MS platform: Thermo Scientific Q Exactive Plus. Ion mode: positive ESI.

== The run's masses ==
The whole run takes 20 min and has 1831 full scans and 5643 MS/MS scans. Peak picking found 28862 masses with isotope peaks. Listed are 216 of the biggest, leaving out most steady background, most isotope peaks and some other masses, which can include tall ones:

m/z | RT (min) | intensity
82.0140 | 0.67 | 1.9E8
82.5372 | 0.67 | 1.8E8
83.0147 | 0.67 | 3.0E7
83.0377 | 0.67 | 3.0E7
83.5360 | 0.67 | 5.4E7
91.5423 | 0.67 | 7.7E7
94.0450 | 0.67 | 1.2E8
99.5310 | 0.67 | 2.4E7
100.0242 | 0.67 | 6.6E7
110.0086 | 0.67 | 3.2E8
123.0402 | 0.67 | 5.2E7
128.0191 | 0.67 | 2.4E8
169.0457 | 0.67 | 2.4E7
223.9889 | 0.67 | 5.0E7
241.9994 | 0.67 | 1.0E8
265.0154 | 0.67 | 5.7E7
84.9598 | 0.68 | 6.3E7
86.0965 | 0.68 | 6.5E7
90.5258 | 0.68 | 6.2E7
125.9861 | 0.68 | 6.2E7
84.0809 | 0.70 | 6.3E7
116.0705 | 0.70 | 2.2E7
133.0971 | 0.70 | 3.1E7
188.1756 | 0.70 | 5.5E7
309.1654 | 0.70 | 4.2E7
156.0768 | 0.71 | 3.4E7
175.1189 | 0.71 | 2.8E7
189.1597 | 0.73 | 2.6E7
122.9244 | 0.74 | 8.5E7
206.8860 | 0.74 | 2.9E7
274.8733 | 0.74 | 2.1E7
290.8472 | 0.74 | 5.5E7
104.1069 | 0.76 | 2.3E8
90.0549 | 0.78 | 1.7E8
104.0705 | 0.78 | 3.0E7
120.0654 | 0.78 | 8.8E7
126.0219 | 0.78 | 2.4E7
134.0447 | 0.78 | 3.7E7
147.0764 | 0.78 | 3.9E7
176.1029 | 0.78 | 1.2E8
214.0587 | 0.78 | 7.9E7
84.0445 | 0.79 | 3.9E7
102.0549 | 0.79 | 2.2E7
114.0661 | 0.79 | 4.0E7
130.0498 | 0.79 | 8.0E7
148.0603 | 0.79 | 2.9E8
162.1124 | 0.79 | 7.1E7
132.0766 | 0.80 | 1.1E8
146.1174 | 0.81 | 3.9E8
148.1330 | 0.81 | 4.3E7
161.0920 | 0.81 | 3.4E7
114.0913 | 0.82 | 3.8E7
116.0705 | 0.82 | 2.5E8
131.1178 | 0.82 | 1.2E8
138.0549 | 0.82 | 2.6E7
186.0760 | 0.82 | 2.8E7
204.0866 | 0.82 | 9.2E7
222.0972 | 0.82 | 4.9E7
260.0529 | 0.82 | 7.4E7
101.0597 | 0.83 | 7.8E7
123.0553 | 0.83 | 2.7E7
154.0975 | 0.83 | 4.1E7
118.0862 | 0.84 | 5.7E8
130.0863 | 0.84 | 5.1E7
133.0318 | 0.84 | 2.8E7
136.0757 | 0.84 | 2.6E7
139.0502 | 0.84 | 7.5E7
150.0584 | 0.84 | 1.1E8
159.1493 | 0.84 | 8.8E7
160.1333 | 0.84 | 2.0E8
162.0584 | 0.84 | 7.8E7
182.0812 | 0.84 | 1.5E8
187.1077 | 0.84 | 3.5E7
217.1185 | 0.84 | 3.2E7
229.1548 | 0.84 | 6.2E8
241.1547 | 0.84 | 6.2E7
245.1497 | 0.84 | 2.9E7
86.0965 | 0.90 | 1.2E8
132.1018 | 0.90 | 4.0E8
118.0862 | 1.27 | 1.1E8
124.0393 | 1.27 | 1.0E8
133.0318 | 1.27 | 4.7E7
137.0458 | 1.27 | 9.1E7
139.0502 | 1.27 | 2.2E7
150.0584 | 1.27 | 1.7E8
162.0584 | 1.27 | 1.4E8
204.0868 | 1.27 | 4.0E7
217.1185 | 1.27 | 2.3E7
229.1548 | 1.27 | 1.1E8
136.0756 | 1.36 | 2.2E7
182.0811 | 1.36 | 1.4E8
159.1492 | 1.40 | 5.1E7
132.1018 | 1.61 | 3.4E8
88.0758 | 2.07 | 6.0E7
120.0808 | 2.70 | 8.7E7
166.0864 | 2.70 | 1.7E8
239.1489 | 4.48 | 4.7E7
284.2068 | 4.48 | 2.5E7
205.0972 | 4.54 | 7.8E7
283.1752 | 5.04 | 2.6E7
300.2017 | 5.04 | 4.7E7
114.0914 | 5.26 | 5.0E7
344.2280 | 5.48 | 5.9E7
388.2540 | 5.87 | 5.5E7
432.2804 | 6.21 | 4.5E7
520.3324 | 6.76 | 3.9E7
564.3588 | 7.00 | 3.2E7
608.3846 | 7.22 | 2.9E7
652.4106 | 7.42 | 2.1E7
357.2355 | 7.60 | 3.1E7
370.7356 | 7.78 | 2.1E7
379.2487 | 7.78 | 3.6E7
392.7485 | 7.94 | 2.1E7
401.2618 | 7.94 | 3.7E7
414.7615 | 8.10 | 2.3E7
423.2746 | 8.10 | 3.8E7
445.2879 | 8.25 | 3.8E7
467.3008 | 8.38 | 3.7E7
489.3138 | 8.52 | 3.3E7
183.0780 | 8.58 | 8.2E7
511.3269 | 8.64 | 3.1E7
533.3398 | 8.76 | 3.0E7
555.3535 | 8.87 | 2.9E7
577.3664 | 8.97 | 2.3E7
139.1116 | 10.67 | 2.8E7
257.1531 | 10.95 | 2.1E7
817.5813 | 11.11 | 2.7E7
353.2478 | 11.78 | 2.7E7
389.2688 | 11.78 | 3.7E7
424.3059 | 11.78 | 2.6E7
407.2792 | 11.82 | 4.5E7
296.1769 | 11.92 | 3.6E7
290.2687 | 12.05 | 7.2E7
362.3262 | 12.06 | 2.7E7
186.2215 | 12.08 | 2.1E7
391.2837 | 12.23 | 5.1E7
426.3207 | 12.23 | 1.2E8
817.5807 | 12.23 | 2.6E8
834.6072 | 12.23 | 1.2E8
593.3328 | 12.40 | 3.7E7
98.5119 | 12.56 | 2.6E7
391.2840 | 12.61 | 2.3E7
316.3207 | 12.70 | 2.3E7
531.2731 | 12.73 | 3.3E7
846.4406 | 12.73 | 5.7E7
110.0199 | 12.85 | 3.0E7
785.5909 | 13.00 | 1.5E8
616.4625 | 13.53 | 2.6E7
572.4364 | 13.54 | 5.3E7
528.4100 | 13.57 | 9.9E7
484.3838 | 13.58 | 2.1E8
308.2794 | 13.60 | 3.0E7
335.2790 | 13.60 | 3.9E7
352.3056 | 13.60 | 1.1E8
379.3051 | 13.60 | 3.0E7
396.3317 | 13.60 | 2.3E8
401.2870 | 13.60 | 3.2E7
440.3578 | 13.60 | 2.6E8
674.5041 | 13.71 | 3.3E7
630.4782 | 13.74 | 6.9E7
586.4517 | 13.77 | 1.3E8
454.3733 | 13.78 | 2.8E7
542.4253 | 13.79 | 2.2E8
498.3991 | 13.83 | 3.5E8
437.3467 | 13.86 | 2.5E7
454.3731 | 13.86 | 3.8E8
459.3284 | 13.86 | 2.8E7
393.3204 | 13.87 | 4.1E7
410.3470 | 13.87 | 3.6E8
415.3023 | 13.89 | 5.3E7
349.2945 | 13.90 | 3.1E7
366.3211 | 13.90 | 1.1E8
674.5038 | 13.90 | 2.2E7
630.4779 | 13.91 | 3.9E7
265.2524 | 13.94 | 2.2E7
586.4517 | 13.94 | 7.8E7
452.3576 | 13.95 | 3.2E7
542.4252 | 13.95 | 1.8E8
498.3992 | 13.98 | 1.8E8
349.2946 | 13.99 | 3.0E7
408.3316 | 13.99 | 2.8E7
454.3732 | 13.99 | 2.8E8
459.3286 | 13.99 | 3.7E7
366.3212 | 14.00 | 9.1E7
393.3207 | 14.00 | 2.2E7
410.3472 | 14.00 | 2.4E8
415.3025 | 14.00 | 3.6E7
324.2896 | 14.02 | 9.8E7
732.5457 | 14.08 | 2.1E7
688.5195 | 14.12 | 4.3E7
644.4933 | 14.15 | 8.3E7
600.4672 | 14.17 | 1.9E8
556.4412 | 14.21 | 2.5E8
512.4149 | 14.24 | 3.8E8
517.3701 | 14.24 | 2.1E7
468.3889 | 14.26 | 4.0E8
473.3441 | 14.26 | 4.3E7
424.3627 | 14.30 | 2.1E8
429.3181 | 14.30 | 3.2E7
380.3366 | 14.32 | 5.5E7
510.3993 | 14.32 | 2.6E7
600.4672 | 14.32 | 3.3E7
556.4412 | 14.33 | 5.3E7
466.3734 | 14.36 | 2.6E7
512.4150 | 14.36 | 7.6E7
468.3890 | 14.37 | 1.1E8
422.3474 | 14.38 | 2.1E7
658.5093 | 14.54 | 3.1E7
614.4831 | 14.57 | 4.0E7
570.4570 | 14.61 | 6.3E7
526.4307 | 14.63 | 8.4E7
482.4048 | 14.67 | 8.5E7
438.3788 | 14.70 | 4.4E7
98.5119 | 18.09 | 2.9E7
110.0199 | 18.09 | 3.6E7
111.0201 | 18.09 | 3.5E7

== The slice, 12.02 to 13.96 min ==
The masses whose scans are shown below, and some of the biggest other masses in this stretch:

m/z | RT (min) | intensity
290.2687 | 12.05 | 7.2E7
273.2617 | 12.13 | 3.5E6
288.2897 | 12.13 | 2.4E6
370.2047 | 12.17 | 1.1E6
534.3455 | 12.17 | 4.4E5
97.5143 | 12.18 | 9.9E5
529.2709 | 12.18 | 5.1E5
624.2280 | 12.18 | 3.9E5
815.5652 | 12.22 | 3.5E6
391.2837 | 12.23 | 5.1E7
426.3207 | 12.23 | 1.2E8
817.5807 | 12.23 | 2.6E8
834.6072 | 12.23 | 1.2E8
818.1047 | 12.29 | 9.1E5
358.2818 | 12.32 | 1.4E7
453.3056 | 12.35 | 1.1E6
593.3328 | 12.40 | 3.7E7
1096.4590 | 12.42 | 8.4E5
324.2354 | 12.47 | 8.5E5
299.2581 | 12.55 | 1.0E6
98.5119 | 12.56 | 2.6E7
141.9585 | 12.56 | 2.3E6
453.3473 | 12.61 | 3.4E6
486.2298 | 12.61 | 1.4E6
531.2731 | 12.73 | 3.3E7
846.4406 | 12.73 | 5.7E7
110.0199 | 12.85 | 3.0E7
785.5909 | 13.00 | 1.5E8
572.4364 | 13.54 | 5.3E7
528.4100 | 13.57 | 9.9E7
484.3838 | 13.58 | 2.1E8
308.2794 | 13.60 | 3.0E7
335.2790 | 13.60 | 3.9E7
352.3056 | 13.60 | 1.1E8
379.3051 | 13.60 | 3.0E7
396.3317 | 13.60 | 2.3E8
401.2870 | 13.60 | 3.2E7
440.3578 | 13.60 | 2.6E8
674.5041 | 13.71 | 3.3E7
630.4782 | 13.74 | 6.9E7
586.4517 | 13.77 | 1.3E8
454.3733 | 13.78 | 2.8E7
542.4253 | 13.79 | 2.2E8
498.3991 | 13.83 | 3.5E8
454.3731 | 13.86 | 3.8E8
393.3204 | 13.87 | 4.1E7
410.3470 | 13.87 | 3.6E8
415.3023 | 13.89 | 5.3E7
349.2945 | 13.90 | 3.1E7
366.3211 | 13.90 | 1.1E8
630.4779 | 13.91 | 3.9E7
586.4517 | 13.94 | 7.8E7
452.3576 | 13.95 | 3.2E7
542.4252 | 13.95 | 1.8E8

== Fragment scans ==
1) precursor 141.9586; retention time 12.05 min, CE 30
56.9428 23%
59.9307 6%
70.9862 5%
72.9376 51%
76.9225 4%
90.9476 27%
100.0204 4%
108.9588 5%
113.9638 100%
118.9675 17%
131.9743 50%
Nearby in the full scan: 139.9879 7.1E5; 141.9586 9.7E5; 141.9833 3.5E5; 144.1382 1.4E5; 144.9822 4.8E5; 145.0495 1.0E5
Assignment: Likely inorganic or metal-containing ion. (p = 0.80)

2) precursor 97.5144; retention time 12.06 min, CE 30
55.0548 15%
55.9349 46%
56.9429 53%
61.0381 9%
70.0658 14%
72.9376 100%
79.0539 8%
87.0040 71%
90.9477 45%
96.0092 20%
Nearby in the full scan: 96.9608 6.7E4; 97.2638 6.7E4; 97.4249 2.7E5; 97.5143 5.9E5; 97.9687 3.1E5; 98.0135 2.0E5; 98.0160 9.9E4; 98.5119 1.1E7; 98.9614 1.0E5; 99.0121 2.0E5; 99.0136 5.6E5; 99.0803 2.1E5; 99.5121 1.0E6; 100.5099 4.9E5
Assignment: No confident match or formula. The spectrum may be mixed.

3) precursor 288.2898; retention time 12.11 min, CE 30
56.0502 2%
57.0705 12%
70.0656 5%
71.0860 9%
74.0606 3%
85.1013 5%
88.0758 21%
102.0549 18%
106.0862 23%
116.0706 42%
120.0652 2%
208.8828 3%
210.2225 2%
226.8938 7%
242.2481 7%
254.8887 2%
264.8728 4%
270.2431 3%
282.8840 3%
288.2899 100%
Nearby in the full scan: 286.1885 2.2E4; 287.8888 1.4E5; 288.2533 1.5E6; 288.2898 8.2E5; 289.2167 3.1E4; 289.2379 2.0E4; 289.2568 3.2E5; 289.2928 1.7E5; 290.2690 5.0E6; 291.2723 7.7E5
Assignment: The ion is C17H38NO2+. (p = 0.92) The spectrum may be mixed.
Peak formulas, by exact mass: m/z 57.0705 C4H9+; m/z 71.0860 C5H11+; m/z 85.1013 C6H13+; m/z 210.2225 C14H28N+; m/z 242.2481 C15H32NO+ (C2H6O lost); m/z 288.2899 C17H38NO2+ precursor

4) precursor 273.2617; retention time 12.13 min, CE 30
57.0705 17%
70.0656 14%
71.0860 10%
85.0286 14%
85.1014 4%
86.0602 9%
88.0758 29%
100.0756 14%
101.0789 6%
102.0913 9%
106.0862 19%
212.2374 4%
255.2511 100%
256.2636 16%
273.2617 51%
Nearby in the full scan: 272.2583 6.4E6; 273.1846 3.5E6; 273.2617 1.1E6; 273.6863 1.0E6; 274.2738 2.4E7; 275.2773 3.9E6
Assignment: The ion is C16H34NO2+. The selected precursor is its M+1 isotope peak. (p = 0.94) The spectrum may be mixed.

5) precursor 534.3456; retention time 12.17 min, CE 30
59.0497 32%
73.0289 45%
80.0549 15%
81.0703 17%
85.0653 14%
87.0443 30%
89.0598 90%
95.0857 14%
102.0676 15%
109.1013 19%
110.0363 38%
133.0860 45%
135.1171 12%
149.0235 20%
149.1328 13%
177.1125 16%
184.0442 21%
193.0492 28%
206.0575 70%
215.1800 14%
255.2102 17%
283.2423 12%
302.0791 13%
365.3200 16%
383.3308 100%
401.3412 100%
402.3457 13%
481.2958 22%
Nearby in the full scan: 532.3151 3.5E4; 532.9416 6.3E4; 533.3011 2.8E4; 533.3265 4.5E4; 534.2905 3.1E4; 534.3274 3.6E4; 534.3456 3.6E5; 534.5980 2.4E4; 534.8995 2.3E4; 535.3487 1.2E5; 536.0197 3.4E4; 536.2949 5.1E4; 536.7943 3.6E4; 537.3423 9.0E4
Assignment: Ion C27H52NO7S+, likely [M+NH4]+ of C27H48O7S; structure open. This scan alone may not settle the call. (p = 0.81).
Peak formulas, by exact mass: m/z 59.0497 C3H7O+; m/z 73.0289 C3H5O2+; m/z 81.0703 C6H9+; m/z 85.0653 C5H9O+; m/z 87.0443 C4H7O2+; m/z 95.0857 C7H11+; m/z 109.1013 C8H13+; m/z 110.0363 C6H6O2+•; m/z 135.1171 C10H15+; m/z 149.0235 C8H5O3+; m/z 149.1328 C11H17+; m/z 193.0492 C10H9O4+; m/z 206.0575 C11H10O4+•; m/z 215.1800 C16H23+; m/z 255.2102 C19H27+; m/z 283.2423 C21H31+

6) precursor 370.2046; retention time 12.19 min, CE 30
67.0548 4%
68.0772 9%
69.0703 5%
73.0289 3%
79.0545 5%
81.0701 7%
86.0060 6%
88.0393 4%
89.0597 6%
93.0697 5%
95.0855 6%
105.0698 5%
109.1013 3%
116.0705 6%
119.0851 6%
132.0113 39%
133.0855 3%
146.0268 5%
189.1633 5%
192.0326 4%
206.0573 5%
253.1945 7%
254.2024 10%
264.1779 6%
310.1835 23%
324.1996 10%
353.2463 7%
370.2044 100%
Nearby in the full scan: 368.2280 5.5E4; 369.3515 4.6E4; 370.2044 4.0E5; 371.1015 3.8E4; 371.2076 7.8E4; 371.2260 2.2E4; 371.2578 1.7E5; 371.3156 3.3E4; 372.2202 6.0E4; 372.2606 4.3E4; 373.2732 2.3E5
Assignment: Tentative composition C19H32NO4S+. (p = 0.57).
Peak formulas, by exact mass: m/z 67.0548 C5H7+; m/z 69.0703 C5H9+; m/z 73.0289 C3H5O2+; m/z 79.0545 C6H7+; m/z 81.0701 C6H9+; m/z 86.0060 C3H4NS+; m/z 88.0393 C3H6NO2+; m/z 93.0697 C7H9+; m/z 95.0855 C7H11+; m/z 105.0698 C8H9+; m/z 109.1013 C8H13+; m/z 116.0705 C5H10NO2+; m/z 119.0851 C9H11+; m/z 132.0113 C4H6NO2S+; m/z 146.0268 C5H8NO2S+; m/z 189.1633 C14H21+ (C5H11NO4S lost); m/z 192.0326 C6H10NO4S+ (C13H22 lost); m/z 264.1779 C16H26NS+ (C3H6O4 lost); m/z 310.1835 C17H28NO2S+ (C2H4O2 lost); m/z 324.1996 C18H30NO2S+ (CH2O2 lost); m/z 370.2044 C19H32NO4S+ precursor

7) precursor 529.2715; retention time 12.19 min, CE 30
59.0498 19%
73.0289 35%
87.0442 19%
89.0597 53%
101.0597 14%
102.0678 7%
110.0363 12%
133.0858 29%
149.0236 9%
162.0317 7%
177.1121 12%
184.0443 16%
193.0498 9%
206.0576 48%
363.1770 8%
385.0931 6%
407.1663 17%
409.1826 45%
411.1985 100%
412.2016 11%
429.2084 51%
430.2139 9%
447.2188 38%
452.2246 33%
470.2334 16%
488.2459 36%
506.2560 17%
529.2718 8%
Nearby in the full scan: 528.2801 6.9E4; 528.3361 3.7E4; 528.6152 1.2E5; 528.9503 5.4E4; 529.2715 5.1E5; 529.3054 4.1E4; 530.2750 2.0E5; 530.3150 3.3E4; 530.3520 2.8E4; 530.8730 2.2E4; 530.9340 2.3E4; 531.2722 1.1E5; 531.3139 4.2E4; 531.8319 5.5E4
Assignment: Candidate ion formulas, none certain: C20H41N4O12+ 0.12. Fragments with one fitting formula: 101.0597 C5H9O2+, 89.0597 C4H9O2+, 87.0442 C4H7O2+, 73.0289 C3H5O2+, 59.0498 C3H7O+. Commonly read as 89.0597 (polyethylene glycol unit), though other structures fit.

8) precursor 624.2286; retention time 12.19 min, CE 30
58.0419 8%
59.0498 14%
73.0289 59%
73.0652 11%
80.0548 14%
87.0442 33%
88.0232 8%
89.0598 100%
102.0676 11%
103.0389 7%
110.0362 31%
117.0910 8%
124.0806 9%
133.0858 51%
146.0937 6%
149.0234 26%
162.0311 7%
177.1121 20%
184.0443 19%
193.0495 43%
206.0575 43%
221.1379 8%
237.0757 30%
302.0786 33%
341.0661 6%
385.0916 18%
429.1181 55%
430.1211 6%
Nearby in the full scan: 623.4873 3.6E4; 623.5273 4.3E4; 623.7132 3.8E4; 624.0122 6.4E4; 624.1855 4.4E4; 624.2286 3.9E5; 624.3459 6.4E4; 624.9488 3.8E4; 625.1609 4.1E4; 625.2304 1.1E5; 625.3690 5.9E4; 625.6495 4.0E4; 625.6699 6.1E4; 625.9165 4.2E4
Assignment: Candidate ion formulas, none certain: C29H38NO14+ 0.83. If right, neutral C29H34O14, [M+NH4]+. Assuming C29H38NO14+: assigned product ions: 429.1181 C22H21O9+, 385.0916 C20H17O8+, 341.0661 C18H13O7+, 237.0757 C12H13O5+, 221.1379 C10H21O5+, 193.0495 C10H9O4+, 184.0443 C4H10NO7+, 177.1121 C8H17O4+, 149.0234 C8H5O3+, 117.0910 C6H13O2+, 103.0389 C4H7O3+, 89.0598 C4H9O2+, 87.0442 C4H7O2+, 73.0652 C4H9O+, 73.0289 C3H5O2+, 59.0498 C3H7O+. The spectrum may be mixed.

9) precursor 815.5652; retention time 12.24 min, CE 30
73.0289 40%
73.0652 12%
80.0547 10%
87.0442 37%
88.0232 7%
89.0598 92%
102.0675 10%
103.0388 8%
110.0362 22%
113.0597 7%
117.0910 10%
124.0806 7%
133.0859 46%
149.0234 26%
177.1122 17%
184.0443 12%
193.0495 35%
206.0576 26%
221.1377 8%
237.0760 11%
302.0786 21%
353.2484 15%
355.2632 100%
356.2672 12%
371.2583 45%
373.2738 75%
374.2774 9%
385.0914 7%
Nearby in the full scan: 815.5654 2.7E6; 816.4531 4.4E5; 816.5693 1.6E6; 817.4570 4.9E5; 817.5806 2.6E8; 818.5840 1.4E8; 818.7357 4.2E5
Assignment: Fragments with one fitting formula: 117.0910 C6H13O2+, 113.0597 C6H9O2+, 103.0388 C4H7O3+, 89.0598 C4H9O2+, 87.0442 C4H7O2+, 73.0652 C4H9O+, 73.0289 C3H5O2+. Commonly read as 89.0598 (polyethylene glycol unit), though other structures fit.

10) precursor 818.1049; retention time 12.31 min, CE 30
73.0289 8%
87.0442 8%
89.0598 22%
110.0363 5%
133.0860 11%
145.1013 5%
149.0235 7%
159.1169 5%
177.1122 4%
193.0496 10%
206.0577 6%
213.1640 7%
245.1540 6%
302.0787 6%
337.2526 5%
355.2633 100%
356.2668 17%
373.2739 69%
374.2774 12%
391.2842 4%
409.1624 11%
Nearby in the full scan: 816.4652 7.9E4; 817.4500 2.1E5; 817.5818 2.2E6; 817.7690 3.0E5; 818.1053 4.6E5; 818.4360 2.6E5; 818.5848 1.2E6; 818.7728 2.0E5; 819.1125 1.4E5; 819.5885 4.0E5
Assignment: Fragments with one fitting formula: 159.1169 C12H15+, 89.0598 C4H9O2+, 87.0442 C4H7O2+, 73.0289 C3H5O2+. Commonly read as 89.0598 (polyethylene glycol unit), though other structures fit. The spectrum may be mixed.

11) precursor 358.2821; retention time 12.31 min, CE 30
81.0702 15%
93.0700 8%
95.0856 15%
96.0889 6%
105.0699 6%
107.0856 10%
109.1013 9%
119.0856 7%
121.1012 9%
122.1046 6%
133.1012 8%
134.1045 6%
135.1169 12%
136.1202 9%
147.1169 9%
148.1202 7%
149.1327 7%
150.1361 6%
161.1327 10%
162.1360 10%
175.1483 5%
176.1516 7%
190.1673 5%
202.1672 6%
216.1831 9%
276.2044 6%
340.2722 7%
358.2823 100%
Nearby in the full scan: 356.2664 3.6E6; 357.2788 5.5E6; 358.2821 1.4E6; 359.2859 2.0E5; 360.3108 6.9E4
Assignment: Tentative composition C24H37O2+. The selected precursor is its M+1 isotope peak. (p = 0.87)

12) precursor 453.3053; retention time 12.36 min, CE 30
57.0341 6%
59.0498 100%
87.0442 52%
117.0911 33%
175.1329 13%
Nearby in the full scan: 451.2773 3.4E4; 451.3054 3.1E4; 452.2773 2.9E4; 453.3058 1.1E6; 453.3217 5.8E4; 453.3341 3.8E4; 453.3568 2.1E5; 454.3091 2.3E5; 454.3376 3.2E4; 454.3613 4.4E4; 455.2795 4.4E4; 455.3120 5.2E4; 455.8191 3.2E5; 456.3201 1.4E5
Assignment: Tentative composition C22H45O9+. (p = 0.54).
Peak formulas, by exact mass: m/z 57.0341 C3H5O+; m/z 59.0498 C3H7O+; m/z 87.0442 C4H7O2+; m/z 117.0911 C6H13O2+; m/z 175.1329 C9H19O3+
Ranked candidates for C22H44O9 [M+H]+: 13% CC(O)COC(C)COC(C)COC(C)COC(C)COC(C)COC(C)COC=O (in silico); 87% other

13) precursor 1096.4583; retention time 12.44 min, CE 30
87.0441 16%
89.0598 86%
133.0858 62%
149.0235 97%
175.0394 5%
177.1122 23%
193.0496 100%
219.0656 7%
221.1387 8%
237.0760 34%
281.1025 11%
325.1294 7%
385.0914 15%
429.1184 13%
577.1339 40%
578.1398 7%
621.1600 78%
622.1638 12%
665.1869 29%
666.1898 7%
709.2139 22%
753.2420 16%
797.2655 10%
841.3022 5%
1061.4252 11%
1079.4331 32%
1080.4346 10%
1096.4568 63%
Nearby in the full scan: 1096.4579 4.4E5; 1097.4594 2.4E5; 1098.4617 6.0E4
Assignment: Mass differences fit NH3 to 1079.4331. Fragments with one fitting formula: 89.0598 C4H9O2+, 87.0441 C4H7O2+. Commonly read as 89.0598 (polyethylene glycol unit), though other structures fit.

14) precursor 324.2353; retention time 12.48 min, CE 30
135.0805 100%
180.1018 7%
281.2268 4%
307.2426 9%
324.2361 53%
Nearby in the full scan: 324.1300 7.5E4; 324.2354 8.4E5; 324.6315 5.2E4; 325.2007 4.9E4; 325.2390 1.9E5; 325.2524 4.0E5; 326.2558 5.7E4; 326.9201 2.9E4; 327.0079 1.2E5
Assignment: Candidate ion formulas, none certain: C19H34NOS+ 0.21. Fragments with one fitting formula: 135.0805 C9H11O+.

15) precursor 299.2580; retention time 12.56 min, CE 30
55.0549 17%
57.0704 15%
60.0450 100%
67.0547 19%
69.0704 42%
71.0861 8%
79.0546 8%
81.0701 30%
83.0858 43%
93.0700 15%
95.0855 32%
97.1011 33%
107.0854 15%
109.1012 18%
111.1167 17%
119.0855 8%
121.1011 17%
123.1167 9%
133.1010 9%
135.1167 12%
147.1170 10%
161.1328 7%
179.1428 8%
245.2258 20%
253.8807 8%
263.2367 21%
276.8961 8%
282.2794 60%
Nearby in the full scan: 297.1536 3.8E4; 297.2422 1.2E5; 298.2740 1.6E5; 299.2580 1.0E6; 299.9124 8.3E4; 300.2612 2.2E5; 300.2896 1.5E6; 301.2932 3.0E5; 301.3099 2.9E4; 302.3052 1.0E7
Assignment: The ion is C18H35O3+. (p = 0.99).
Peak formulas, by exact mass: m/z 55.0549 C4H7+; m/z 57.0704 C4H9+; m/z 67.0547 C5H7+; m/z 69.0704 C5H9+; m/z 71.0861 C5H11+; m/z 79.0546 C6H7+; m/z 81.0701 C6H9+; m/z 83.0858 C6H11+; m/z 93.0700 C7H9+; m/z 95.0855 C7H11+; m/z 97.1011 C7H13+; m/z 107.0854 C8H11+; m/z 109.1012 C8H13+ (C10H22O3 lost); m/z 111.1167 C8H15+ (C10H20O3 lost); m/z 119.0855 C9H11+; m/z 121.1011 C9H13+; m/z 123.1167 C9H15+ (C9H20O3 lost); m/z 135.1167 C10H15+; m/z 147.1170 C11H15+; m/z 161.1328 C12H17+; m/z 245.2258 C18H29+ (3 H2O lost); m/z 263.2367 C18H31O+ (2 H2O lost)

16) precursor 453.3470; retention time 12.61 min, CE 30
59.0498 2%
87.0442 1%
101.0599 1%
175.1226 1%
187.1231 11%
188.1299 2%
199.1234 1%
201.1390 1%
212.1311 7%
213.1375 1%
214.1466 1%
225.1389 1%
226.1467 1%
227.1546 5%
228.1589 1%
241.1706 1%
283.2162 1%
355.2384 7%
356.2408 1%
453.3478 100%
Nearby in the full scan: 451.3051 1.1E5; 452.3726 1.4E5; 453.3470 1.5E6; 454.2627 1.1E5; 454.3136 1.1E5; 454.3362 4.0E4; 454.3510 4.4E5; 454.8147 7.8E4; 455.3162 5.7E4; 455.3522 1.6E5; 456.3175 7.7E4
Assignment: Candidate ion formulas, none certain: C29H45N2O2+ 0.76. If right, neutral C29H44N2O2, [M+H]+. Assuming C29H45N2O2+: peaks explained: 355.2384 C22H31N2O2+, 283.2162 C19H27N2+, 241.1706 C16H21N2+, 227.1546 C15H19N2+, 225.1389 C15H17N2+, 201.1390 C13H17N2+, 199.1234 C13H15N2+, 187.1231 C12H15N2+, 175.1226 C11H15N2+, 101.0599 C5H9O2+, 87.0442 C4H7O2+, 59.0498 C3H7O+.

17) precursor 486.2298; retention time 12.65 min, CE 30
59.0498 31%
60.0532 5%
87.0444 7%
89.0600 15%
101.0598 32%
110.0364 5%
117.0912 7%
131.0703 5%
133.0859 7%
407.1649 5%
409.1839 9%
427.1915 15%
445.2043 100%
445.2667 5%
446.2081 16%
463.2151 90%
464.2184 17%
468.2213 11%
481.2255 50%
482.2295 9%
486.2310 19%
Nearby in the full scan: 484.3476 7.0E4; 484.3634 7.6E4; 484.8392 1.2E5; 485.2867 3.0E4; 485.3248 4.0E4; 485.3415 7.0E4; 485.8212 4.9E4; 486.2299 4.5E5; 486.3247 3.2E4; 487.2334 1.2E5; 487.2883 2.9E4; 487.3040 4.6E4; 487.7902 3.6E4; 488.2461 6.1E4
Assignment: Fragments with one fitting formula: 117.0912 C6H13O2+, 101.0598 C5H9O2+, 89.0600 C4H9O2+, 87.0444 C4H7O2+, 59.0498 C3H7O+. Commonly read as 89.0600 (polyethylene glycol unit), though other structures fit.

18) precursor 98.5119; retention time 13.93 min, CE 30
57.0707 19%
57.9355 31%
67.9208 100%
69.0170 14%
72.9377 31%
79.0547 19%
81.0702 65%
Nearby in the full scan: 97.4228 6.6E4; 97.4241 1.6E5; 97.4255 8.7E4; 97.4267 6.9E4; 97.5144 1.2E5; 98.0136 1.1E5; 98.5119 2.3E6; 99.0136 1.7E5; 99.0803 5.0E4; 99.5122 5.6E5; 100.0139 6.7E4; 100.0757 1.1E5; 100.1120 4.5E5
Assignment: Unknown.

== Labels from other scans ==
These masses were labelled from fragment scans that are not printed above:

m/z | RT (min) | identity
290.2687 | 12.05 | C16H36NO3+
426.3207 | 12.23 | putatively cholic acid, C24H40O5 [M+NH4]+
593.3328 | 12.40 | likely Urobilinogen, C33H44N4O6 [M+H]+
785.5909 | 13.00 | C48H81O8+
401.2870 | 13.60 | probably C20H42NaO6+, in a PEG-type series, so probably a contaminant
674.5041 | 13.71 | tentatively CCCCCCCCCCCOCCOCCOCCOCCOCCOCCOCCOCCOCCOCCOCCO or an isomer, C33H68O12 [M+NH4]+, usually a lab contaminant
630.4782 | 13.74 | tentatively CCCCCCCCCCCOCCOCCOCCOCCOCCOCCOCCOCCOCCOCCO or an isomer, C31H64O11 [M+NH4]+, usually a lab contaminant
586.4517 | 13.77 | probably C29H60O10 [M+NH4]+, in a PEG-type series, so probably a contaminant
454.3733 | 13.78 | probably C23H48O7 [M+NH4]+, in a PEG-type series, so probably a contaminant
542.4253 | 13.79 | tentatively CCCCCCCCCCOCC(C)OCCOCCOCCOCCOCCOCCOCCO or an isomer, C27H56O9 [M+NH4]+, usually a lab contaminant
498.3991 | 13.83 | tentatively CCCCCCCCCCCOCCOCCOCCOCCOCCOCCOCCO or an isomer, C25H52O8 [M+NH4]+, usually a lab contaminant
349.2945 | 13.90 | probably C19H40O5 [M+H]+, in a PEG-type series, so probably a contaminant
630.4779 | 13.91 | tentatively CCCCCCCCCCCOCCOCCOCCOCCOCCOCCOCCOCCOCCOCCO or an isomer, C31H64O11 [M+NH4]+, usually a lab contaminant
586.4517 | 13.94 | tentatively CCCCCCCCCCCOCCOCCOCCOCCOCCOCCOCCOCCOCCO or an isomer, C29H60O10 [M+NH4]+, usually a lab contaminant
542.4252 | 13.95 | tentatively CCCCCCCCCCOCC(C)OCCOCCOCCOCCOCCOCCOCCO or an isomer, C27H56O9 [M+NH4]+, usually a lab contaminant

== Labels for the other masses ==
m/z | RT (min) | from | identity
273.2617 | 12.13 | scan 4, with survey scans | probably an isotope peak of 272.2584
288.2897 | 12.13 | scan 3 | C17H38NO2+ (the spectrum may be mixed)
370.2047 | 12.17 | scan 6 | tentatively C19H32NO4S+
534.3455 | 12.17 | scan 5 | probably C27H48O7S [M+NH4]+
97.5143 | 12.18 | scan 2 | no label
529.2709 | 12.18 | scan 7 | no label
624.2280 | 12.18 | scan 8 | no label
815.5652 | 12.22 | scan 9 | no label
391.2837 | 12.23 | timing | probably [M+H-H2O]+ of the molecule that gives 426.3207 (putatively cholic acid)
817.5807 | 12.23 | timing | probably [2M+H]+ of the molecule that gives 426.3207 (putatively cholic acid)
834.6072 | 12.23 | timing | probably [2M+NH4]+ of the molecule that gives 426.3207 (putatively cholic acid)
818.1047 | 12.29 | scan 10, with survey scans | probably an isotope peak of 817.7697
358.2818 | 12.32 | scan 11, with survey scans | probably an isotope peak of 357.2784
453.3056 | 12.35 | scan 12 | tentatively C22H45O9+
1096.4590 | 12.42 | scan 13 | no label
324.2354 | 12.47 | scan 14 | no label
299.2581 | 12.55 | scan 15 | C18H35O3+
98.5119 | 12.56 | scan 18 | no label
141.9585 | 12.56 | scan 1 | probably an inorganic or metal-containing ion
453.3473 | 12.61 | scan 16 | no label
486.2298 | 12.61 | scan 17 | no label
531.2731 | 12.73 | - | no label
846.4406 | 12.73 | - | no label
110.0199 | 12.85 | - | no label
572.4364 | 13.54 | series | probably a PEG-type polymer or detergent, in a series 44.026 Da apart in neutral mass
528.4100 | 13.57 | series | probably a PEG-type polymer or detergent, in a series 44.026 Da apart in neutral mass
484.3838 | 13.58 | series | probably a PEG-type polymer or detergent, in a series 44.026 Da apart in neutral mass
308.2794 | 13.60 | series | probably a PEG-type polymer or detergent, in a series 44.026 Da apart in neutral mass
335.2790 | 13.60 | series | probably a PEG-type polymer or detergent, in a series 44.026 Da apart in neutral mass
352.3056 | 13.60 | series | probably a PEG-type polymer or detergent, in a series 44.026 Da apart in neutral mass
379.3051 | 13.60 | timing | probably [M+H]+ of the molecule that gives 401.2870 (C20H42O6), in a PEG-type series, so probably a contaminant
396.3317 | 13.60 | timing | probably [M+NH4]+ of the molecule that gives 401.2870 (C20H42O6), in a PEG-type series, so probably a contaminant
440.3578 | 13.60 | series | probably a PEG-type polymer or detergent, in a series 44.026 Da apart in neutral mass
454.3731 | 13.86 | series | probably a PEG-type polymer or detergent, in a series 44.026 Da apart in neutral mass
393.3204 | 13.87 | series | probably a PEG-type polymer or detergent, in a series 44.026 Da apart in neutral mass
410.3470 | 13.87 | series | probably a PEG-type polymer or detergent, in a series 44.026 Da apart in neutral mass
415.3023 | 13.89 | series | probably a PEG-type polymer or detergent, in a series 44.026 Da apart in neutral mass
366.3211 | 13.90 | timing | probably [M+NH4]+ of the molecule that gives 349.2945 (C19H40O5), in a PEG-type series, so probably a contaminant
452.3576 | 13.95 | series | probably a PEG-type polymer or detergent, in a series 44.026 Da apart in neutral mass

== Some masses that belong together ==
- At 12.23 min, 4 masses probably come from one molecule, putatively cholic acid (C24H40O5): 426.3207 [M+NH4]+, 391.2837 [M+H-H2O]+, 817.5807 [2M+H]+ and 834.6072 [2M+NH4]+.
- At 13.60 min, 3 masses probably come from one molecule, C20H42O6, in a PEG-type series, so probably a contaminant: 401.2870 [M+Na]+, 379.3051 [M+H]+ and 396.3317 [M+NH4]+.
- At 13.90 min, 2 masses probably come from one molecule, C19H40O5, in a PEG-type series, so probably a contaminant: 349.2945 [M+H]+ and 366.3211 [M+NH4]+.